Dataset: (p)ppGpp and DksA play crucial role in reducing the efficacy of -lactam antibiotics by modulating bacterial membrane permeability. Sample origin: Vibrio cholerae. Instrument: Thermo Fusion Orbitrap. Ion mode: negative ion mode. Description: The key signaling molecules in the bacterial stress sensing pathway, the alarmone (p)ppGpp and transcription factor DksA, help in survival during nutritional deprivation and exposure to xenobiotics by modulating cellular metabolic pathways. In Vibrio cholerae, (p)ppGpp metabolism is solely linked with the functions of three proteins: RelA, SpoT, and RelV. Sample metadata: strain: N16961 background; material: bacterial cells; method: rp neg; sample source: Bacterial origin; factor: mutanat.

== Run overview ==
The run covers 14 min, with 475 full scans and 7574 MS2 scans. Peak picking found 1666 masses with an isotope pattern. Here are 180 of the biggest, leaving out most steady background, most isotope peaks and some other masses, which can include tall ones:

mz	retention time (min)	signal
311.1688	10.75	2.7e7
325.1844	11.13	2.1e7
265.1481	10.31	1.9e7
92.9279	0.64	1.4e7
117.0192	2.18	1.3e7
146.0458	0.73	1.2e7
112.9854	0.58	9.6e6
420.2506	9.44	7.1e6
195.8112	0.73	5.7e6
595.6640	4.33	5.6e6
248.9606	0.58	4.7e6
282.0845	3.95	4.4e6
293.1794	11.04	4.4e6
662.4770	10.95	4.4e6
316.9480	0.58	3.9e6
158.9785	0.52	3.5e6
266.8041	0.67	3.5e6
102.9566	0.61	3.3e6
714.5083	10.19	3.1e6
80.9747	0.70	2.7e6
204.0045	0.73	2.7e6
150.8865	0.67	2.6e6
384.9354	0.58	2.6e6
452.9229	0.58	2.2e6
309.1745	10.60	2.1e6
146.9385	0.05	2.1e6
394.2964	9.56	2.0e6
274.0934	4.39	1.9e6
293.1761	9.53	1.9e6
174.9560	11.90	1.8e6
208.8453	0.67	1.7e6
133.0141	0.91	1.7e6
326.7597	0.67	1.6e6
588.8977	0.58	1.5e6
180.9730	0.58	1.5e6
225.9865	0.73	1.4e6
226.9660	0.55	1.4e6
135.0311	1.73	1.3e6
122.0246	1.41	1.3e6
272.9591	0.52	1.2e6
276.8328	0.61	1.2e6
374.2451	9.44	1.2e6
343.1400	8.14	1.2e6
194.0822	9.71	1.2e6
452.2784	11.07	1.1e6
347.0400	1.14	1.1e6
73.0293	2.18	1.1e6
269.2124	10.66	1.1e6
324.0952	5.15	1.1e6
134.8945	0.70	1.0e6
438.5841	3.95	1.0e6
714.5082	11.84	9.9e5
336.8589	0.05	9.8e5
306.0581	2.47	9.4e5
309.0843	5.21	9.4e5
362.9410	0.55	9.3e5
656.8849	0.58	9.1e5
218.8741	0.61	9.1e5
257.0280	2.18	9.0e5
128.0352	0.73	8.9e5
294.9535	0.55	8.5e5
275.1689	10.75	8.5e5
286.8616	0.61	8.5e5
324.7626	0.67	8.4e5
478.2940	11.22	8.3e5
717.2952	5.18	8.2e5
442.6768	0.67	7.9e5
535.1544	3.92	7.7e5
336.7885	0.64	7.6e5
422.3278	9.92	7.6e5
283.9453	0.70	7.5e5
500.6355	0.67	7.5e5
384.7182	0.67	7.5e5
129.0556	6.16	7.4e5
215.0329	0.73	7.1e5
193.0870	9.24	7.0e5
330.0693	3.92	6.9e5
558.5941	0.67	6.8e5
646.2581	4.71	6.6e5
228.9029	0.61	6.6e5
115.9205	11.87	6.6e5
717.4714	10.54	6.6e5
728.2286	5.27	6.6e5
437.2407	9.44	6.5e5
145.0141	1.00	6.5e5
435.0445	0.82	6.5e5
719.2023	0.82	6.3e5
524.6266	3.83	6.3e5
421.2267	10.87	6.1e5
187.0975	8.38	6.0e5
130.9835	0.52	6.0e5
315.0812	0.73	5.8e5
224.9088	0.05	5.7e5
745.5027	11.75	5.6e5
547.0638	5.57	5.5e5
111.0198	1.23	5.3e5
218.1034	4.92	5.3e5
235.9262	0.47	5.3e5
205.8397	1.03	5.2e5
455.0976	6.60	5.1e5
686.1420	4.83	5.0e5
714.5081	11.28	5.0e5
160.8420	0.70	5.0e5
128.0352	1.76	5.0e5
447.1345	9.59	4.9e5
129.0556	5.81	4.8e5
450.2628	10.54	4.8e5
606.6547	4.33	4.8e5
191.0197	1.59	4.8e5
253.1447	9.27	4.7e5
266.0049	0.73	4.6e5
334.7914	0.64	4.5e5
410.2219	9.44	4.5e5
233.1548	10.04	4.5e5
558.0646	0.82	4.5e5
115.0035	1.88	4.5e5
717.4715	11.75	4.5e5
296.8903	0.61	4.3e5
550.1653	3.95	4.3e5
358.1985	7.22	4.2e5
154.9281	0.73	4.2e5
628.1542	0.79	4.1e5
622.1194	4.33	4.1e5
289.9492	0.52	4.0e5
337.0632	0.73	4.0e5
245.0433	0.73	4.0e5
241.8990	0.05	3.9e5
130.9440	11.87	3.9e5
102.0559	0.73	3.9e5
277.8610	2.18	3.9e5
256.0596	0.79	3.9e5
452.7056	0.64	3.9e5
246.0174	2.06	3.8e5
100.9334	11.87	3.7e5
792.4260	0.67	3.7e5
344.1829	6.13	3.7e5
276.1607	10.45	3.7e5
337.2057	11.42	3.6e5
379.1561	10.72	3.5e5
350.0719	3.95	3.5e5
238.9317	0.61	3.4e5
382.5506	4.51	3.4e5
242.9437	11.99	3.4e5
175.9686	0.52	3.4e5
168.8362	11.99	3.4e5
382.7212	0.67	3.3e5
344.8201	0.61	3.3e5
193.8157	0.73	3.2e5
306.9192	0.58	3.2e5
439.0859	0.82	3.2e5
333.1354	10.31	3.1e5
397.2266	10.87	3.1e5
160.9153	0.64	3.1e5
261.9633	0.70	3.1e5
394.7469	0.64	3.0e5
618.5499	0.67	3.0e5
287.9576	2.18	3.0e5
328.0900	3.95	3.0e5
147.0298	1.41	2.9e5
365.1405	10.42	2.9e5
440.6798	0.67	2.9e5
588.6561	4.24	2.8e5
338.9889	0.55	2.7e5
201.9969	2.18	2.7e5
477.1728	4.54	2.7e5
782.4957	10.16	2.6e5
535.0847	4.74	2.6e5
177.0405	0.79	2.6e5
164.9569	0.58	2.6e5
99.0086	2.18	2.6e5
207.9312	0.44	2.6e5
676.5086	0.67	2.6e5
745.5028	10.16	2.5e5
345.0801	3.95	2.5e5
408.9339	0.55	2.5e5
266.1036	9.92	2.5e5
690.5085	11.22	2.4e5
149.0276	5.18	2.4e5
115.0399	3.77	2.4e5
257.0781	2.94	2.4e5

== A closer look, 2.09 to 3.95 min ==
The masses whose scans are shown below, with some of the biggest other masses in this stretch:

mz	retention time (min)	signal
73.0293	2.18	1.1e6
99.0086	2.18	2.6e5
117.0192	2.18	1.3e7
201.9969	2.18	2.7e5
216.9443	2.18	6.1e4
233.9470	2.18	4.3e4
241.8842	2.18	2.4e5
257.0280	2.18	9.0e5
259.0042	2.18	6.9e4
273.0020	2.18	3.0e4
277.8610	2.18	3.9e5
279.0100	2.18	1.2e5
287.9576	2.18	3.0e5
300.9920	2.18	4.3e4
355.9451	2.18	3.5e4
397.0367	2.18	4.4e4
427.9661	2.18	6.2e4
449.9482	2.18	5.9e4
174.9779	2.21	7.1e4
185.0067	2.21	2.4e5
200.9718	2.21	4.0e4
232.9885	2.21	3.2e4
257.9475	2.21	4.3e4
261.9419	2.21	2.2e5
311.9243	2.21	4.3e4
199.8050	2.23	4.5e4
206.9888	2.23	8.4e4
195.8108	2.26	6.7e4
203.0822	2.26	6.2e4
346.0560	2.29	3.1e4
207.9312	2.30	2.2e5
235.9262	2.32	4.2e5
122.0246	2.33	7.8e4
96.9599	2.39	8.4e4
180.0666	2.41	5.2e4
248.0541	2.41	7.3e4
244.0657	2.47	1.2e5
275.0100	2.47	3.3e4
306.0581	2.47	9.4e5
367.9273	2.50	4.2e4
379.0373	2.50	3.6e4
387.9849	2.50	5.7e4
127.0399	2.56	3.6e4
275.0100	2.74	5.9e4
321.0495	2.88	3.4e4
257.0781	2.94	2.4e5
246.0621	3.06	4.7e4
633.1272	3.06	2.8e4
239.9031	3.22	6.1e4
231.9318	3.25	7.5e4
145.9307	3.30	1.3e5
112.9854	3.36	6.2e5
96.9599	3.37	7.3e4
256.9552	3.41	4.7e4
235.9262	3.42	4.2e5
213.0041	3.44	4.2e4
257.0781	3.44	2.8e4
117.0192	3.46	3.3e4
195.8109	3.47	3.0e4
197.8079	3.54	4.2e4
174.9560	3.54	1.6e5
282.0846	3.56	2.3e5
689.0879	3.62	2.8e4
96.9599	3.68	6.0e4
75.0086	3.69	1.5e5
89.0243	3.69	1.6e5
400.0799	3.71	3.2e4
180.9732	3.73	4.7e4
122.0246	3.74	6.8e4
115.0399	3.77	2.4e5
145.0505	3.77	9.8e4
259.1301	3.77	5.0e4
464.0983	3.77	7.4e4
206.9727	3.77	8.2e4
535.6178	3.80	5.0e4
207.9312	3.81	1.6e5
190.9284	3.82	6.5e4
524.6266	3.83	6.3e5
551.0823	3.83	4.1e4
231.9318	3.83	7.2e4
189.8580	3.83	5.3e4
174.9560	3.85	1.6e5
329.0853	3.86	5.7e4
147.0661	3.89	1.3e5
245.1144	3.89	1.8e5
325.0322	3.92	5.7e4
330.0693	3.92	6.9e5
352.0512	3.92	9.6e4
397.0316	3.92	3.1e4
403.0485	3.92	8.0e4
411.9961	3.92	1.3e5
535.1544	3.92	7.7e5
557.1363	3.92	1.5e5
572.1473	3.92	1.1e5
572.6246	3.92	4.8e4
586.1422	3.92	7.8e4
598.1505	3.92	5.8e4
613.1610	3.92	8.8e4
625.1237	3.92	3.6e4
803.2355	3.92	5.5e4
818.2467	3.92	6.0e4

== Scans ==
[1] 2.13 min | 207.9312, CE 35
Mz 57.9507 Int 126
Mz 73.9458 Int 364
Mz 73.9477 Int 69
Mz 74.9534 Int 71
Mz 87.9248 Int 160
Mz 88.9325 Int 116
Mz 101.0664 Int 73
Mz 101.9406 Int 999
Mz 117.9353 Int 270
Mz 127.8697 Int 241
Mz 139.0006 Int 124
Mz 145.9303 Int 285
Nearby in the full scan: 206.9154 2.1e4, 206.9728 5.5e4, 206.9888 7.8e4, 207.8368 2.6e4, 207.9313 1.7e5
Reads as inorganic or metal-containing ion.

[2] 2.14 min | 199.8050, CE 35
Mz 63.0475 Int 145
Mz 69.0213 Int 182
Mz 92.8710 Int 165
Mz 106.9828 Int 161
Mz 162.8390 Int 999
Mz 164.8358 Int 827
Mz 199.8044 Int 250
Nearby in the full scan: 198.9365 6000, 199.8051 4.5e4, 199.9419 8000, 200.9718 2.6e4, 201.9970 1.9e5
Reads as inorganic or metal-containing ion.

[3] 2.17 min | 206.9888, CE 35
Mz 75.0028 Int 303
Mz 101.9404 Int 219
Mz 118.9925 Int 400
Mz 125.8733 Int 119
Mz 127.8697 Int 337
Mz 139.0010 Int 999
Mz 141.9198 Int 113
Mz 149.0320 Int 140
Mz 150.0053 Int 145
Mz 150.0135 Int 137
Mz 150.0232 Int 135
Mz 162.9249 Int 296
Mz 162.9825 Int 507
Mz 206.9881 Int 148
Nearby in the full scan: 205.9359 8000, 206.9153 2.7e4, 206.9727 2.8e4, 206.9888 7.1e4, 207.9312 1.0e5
Tentative composition C5HF6O2-. This spectrum alone may not be enough to confirm it. Some main peaks are unassigned, so the spectrum may be mixed.

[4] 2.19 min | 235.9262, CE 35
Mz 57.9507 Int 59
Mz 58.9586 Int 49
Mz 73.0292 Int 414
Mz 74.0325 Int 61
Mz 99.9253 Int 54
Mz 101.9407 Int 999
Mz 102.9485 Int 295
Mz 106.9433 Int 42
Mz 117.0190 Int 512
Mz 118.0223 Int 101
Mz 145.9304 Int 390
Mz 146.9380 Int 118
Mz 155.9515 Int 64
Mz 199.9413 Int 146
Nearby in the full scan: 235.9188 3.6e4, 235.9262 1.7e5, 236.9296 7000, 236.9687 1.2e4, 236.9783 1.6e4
Reads as inorganic or metal-containing ion.

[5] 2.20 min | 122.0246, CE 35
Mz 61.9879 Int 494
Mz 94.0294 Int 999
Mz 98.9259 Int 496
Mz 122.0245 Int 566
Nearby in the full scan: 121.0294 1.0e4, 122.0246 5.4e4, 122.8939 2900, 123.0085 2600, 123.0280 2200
Neutral losses: CO to 94.0294. Tentative composition C6H4NO2-. A better scan would help confirm this.

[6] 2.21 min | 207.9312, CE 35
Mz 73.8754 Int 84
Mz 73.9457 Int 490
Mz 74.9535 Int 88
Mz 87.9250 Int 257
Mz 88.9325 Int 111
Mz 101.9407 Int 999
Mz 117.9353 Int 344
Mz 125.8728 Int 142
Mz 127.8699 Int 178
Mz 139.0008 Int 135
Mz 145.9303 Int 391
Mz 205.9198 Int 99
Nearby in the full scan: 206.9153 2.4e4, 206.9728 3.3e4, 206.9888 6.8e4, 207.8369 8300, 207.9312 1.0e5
Reads as inorganic or metal-containing ion.

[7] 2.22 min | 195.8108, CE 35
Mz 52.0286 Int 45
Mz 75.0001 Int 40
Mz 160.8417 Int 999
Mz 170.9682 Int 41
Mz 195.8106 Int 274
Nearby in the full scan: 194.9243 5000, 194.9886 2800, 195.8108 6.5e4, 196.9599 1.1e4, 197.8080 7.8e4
Reads as inorganic or metal-containing ion.

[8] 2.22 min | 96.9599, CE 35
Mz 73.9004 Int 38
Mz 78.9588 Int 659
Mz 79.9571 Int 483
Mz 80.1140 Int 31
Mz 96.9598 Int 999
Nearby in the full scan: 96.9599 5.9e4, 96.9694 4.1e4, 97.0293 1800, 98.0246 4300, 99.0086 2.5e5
Reads as inorganic or metal-containing ion. A better scan would help confirm this.

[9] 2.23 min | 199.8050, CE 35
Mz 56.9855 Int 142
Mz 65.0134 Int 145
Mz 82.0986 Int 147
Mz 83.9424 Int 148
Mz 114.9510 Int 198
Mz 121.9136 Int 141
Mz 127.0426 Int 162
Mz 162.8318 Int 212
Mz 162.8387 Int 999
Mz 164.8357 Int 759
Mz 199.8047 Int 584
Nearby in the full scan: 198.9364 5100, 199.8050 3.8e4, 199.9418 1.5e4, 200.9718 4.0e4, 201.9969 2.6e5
Reads as inorganic or metal-containing ion. A better scan would help confirm this.

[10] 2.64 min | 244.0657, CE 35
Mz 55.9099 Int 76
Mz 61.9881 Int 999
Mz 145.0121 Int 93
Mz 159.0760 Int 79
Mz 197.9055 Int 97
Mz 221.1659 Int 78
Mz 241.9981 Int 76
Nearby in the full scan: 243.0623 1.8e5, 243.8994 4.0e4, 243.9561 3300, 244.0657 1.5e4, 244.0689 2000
Ion formula C9H11N2O6-; adduct and structure open. The selected precursor is its M+1 isotope peak. The spectrum may be mixed.

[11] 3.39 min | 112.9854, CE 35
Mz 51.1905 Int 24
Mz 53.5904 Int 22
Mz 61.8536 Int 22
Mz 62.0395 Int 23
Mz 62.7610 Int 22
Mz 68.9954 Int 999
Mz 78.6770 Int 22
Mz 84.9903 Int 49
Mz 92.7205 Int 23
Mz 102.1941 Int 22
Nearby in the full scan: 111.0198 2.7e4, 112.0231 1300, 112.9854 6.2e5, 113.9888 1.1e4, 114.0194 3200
Neutral losses: CO2 to 68.9954. Fragment formulas: 84.9903 CF3O-, 68.9954 CF3-. [M-H]- of C2HF3O2; best candidate, uncertain: Trifluoroacetic acid, O=C(O)C(F)(F)F.
Candidates for C2HF3O2 [M-H]-, with the chance of each: 51% Trifluoroacetic acid, O=C(O)C(F)(F)F; 49% other

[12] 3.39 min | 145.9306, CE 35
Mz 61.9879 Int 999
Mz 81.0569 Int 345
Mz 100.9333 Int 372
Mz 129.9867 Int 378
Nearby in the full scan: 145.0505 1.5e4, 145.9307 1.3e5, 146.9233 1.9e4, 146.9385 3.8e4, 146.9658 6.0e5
Reads as inorganic or metal-containing ion.

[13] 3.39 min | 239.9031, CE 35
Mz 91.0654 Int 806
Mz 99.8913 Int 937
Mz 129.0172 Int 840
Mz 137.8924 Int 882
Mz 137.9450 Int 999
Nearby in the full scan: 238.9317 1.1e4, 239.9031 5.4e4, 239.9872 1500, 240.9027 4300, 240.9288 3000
Reads as inorganic or metal-containing ion.

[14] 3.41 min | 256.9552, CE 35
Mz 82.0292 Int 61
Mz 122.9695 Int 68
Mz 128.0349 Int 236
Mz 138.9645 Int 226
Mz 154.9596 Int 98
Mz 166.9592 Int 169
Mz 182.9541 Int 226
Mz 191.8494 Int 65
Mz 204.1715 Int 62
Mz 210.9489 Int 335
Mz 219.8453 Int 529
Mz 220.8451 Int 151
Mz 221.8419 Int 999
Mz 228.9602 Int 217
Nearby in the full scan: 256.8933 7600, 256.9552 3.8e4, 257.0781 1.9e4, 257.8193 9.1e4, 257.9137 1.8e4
Reads as inorganic or metal-containing ion.

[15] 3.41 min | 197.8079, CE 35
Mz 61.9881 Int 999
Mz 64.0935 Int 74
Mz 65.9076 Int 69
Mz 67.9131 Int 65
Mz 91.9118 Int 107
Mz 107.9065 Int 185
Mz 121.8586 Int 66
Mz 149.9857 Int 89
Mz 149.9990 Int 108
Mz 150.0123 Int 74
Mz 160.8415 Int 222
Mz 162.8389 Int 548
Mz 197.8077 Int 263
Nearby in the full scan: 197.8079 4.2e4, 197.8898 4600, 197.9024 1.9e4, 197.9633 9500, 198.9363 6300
Reads as inorganic or metal-containing ion. A better scan would help confirm this.

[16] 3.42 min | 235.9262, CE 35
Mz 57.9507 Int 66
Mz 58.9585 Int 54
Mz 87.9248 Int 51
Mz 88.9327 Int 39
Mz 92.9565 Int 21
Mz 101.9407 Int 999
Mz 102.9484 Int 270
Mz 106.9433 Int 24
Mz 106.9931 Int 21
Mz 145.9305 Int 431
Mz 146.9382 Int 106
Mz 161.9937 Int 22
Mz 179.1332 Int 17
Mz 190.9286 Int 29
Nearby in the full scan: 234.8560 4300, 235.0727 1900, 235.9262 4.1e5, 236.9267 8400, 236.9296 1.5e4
Reads as inorganic or metal-containing ion.

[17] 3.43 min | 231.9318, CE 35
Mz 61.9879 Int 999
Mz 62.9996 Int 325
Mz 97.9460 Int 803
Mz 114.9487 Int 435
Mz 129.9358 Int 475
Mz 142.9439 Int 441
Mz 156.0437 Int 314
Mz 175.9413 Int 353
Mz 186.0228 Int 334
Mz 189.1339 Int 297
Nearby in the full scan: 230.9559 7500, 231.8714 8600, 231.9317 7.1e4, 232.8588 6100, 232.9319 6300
Reads as inorganic or metal-containing ion.

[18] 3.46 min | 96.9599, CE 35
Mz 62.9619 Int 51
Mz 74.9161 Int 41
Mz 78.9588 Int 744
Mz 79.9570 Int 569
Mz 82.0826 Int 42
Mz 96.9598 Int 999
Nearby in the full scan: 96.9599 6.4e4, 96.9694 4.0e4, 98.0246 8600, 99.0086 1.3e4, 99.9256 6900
Reads as inorganic or metal-containing ion. A better scan would help confirm this.

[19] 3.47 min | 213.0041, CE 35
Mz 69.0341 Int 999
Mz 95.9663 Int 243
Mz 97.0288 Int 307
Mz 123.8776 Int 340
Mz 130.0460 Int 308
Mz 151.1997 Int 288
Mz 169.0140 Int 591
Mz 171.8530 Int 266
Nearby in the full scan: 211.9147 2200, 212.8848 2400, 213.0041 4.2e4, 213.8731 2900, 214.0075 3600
Neutral losses: CO2 to 169.0140. Fragments: 169.0140 C7H5O5-, 97.0288 C5H5O2-. Tentative composition C8H5O7-.

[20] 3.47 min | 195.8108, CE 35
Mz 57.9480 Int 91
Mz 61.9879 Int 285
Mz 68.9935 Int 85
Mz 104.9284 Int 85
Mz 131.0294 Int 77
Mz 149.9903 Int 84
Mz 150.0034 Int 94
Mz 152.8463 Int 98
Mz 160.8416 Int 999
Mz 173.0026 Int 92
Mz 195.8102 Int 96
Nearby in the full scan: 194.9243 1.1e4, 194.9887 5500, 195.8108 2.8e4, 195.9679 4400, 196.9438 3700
Reads as inorganic or metal-containing ion.

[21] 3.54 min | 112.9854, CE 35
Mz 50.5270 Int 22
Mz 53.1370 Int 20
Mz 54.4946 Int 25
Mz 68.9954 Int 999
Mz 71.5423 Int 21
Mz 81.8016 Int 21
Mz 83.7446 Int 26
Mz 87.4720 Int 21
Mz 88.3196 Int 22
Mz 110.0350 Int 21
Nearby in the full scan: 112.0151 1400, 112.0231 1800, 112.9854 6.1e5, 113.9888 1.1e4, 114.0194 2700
Neutral losses: CO2 to 68.9954. [M-H]- of C2HF3O2, probably Trifluoroacetic acid, O=C(O)C(F)(F)F. Likely class: Carboxylic acids and derivatives. A better scan would help confirm this.
Candidates for C2HF3O2 [M-H]-, with the chance of each: 77% Trifluoroacetic acid, O=C(O)C(F)(F)F; 23% other

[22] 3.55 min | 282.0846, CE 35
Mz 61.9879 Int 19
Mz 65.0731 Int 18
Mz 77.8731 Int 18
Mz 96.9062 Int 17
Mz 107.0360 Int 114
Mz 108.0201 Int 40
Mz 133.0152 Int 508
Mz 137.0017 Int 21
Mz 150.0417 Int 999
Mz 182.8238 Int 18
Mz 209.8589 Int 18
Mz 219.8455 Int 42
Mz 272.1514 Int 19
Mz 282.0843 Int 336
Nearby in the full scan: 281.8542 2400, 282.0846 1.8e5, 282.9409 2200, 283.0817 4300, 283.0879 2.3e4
Neutral losses: C5H8O4 to 150.0417. Peaks explained: 150.0417 C5H4N5O-, 107.0360 C4H3N4-. [M-H]- of C10H13N5O5, probably Guanosine, Nc1nc2c(ncn2C2OC(CO)C(O)C2O)c(=O)[nH]1. Likely class: Purine nucleosides.
Candidates for C10H13N5O5 [M-H]-, with the chance of each: 81% Guanosine, Nc1nc2c(ncn2C2OC(CO)C(O)C2O)c(=O)[nH]1; 19% other

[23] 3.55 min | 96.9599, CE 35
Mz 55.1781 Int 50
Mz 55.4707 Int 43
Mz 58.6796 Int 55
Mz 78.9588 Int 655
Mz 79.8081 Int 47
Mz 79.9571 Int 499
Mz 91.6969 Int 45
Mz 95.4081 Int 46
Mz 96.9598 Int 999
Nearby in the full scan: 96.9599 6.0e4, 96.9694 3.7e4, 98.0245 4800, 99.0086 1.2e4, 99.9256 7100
Reads as inorganic or metal-containing ion. A better scan would help confirm this.

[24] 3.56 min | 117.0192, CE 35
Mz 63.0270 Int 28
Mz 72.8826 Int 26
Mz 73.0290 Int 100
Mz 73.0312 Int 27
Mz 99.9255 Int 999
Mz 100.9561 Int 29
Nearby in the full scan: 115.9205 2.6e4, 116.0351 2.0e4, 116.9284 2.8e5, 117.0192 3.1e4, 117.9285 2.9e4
Ion formula C4H5O4-; adduct and structure open. Some main peaks are unassigned, so the spectrum may be mixed. The spectrum may be mixed.

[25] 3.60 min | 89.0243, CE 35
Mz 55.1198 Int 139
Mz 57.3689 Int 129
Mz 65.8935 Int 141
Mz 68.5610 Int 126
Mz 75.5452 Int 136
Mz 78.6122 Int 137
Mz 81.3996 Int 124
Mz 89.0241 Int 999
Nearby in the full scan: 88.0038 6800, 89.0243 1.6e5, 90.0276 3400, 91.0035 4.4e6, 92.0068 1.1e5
Tentative composition C3H5O3-. May be an in-source fragment.

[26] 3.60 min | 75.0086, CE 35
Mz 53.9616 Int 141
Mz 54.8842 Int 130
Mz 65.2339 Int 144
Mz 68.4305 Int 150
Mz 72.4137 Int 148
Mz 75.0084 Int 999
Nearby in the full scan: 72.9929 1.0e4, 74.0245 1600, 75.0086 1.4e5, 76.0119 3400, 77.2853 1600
Ion formula C2H3O3-; adduct and structure open. A better scan would help confirm this.

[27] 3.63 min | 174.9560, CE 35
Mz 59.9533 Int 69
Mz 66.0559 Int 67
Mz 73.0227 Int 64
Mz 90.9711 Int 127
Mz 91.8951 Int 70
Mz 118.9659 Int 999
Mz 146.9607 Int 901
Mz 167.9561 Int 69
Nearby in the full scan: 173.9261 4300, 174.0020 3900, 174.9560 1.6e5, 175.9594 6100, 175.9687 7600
Probably not a sample metabolite as such: calcium adduct ion, CaC3H3O6-.

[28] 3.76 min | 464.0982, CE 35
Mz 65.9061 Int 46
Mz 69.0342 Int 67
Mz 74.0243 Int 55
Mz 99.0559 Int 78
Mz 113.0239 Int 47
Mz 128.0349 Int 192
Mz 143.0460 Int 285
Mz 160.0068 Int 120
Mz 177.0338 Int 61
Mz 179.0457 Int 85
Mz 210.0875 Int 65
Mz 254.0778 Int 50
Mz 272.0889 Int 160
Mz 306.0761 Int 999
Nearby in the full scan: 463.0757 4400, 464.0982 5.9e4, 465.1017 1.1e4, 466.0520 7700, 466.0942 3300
Formula candidates: C16H22N3O11S-, score 0.76. If right, neutral C16H23N3O11S, [M-H]-. Under C16H22N3O11S-: peaks explained: 306.0761 C10H16N3O6S-, 272.0889 C10H14N3O6-, 179.0457 C8H7N2O3-, 160.0068 C5H6NO3S-, 143.0460 C5H7N2O3-, 128.0349 C5H6NO3-.

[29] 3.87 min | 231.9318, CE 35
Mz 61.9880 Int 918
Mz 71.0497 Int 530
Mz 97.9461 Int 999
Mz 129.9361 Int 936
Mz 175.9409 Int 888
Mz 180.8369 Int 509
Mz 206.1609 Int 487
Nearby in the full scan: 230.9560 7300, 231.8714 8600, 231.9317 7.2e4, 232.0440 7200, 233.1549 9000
Reads as inorganic or metal-containing ion.

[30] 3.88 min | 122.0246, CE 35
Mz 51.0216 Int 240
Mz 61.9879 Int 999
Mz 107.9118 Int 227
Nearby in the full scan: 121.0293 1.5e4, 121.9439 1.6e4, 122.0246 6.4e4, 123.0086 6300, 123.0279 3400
Ion formula C6H4NO2-; adduct and structure open. A better scan would help confirm this. Some main peaks are unassigned, so the spectrum may be mixed.

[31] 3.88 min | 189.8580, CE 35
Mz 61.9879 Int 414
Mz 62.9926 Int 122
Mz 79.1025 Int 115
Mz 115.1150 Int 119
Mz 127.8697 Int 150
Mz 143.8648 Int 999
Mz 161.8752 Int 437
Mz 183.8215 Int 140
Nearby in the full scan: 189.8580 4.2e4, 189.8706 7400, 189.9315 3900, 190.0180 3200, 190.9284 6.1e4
Reads as inorganic or metal-containing ion.

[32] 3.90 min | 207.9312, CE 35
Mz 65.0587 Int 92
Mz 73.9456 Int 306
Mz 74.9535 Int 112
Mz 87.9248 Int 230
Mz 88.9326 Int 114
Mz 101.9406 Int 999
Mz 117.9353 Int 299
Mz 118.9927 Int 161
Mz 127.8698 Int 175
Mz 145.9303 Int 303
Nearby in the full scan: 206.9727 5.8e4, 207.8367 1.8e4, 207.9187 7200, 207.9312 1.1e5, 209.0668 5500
Reads as inorganic or metal-containing ion.

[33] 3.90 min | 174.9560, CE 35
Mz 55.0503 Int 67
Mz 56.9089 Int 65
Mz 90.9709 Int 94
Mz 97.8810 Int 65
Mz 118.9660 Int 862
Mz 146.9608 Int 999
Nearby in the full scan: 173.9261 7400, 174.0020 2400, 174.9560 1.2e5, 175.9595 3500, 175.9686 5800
Probably not a sample metabolite as such: calcium adduct ion, CaC3H3O6-.

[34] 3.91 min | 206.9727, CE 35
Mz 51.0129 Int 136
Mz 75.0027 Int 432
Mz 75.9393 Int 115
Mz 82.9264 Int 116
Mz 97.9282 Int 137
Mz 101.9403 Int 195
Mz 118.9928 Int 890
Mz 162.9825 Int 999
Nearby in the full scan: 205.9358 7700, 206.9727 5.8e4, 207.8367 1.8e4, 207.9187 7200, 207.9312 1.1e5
Reads as inorganic or metal-containing ion. A better scan would help confirm this.

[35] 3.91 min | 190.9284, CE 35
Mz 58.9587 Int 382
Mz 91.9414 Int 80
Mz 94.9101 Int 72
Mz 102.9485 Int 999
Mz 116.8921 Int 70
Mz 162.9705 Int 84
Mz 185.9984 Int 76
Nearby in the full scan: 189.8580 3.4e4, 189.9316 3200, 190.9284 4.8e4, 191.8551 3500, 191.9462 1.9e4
Reads as inorganic or metal-containing ion. A better scan would help confirm this.

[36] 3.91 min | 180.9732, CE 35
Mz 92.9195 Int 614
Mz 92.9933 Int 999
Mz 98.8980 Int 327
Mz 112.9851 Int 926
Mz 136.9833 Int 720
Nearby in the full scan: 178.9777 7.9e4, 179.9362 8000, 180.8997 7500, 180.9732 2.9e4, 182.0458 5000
Reads as inorganic or metal-containing ion.

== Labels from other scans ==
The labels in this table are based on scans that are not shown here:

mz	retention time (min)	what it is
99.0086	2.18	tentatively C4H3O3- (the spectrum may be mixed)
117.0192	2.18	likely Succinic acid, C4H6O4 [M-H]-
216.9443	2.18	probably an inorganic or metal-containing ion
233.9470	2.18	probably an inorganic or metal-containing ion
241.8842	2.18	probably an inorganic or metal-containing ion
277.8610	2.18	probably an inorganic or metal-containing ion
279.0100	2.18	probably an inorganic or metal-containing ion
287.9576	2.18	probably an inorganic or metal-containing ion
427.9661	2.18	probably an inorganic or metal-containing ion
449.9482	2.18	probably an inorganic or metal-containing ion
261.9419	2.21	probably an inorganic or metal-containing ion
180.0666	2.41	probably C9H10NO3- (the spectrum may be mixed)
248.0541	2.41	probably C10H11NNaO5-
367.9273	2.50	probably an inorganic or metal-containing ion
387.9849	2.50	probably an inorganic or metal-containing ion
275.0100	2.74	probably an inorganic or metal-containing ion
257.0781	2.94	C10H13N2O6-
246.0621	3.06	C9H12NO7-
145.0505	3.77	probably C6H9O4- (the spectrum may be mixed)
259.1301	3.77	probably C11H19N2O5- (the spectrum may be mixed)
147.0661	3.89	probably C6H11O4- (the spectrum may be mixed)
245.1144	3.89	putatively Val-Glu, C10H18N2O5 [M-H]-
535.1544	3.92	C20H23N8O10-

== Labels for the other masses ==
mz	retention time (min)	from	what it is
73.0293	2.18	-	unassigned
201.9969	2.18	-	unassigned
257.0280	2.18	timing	probably [2M+Na-2H]- of the molecule that gives 117.0192 (likely Succinic acid)
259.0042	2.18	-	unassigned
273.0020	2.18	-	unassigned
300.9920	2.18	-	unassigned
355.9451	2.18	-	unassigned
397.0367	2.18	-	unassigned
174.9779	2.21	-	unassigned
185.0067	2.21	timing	probably [M-H+HCOONa]- of the molecule that gives 117.0192 (likely Succinic acid)
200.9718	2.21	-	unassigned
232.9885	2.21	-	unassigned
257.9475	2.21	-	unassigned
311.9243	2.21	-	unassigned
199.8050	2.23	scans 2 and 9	probably an inorganic or metal-containing ion
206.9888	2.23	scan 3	tentatively C5HF6O2- (the spectrum may be mixed)
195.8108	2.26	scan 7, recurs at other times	probably an inorganic or metal-containing ion (perhaps background, or a peak's tail)
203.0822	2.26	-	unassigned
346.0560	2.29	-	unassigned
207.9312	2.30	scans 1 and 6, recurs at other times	probably an inorganic or metal-containing ion (perhaps background, or a peak's tail)
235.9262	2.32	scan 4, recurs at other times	probably an inorganic or metal-containing ion (perhaps background, or a peak's tail)
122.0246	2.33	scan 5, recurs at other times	tentatively C6H4NO2- (perhaps background, or a peak's tail)
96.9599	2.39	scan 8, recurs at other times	probably an inorganic or metal-containing ion (perhaps background, or a peak's tail)
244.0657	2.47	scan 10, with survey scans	probably an isotope peak of 243.0624
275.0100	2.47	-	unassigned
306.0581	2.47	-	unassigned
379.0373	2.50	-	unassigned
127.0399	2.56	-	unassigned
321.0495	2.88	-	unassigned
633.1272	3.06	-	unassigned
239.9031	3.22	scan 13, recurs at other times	probably an inorganic or metal-containing ion (perhaps background, or a peak's tail)
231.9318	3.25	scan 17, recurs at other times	probably an inorganic or metal-containing ion (perhaps background, or a peak's tail)
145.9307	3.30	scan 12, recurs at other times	probably an inorganic or metal-containing ion (perhaps background, or a peak's tail)
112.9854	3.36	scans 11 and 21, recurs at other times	likely Trifluoroacetic acid, C2HF3O2 [M-H]-, usually a lab contaminant (perhaps background, or a peak's tail)
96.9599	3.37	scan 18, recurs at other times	probably an inorganic or metal-containing ion (perhaps background, or a peak's tail)
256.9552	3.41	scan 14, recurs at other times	probably an inorganic or metal-containing ion (perhaps background, or a peak's tail)
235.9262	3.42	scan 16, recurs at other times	probably an inorganic or metal-containing ion (perhaps background, or a peak's tail)
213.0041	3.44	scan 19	tentatively C8H5O7-
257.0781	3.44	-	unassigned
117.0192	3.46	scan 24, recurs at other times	probably C4H5O4- (the spectrum may be mixed) (perhaps background, or a peak's tail)
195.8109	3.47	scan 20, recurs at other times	probably an inorganic or metal-containing ion (perhaps background, or a peak's tail)
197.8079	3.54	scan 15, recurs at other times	probably an inorganic or metal-containing ion (perhaps background, or a peak's tail)
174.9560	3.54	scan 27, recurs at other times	probably a calcium adduct ion (perhaps background, or a peak's tail)
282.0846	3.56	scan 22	likely Guanosine, C10H13N5O5 [M-H]-
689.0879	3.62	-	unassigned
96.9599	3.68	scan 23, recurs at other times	probably an inorganic or metal-containing ion (perhaps background, or a peak's tail)
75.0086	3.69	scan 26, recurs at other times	probably C2H3O3- (perhaps background, or a peak's tail)
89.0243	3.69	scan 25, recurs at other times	tentatively C3H5O3- (perhaps background, or a peak's tail)
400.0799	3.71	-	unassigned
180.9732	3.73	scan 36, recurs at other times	probably an inorganic or metal-containing ion (perhaps background, or a peak's tail)
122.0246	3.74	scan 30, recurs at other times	probably C6H4NO2- (the spectrum may be mixed) (perhaps background, or a peak's tail)
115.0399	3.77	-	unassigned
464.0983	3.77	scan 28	unassigned
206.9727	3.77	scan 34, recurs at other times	probably an inorganic or metal-containing ion (perhaps background, or a peak's tail)
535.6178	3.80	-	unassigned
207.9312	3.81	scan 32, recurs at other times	probably an inorganic or metal-containing ion (perhaps background, or a peak's tail)
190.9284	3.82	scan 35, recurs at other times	probably an inorganic or metal-containing ion (perhaps background, or a peak's tail)
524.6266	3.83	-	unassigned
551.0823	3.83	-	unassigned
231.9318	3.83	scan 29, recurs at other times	probably an inorganic or metal-containing ion (perhaps background, or a peak's tail)
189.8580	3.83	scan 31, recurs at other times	probably an inorganic or metal-containing ion (perhaps background, or a peak's tail)
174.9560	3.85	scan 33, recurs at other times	probably a calcium adduct ion (perhaps background, or a peak's tail)
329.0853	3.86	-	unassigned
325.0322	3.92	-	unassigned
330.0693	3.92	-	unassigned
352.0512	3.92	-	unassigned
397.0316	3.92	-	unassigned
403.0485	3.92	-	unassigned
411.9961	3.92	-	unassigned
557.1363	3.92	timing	probably [M+Na-2H]- of the molecule that gives 535.1544 (C20H24N8O10)
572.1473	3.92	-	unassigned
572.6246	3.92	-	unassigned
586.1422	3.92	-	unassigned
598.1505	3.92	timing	probably [M+NO3]- of the molecule that gives 535.1544 (C20H24N8O10)
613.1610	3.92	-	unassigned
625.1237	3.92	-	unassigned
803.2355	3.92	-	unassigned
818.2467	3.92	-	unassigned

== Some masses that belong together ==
- At 2.18 min, 3 masses probably come from one molecule, likely Succinic acid (C4H6O4): 117.0192 [M-H]-, 185.0067 [M-H+HCOONa]- and 257.0280 [2M+Na-2H]-.
- At 3.92 min, 3 masses probably come from one molecule, C20H24N8O10: 535.1544 [M-H]-, 598.1505 [M+NO3]- and 557.1363 [M+Na-2H]-.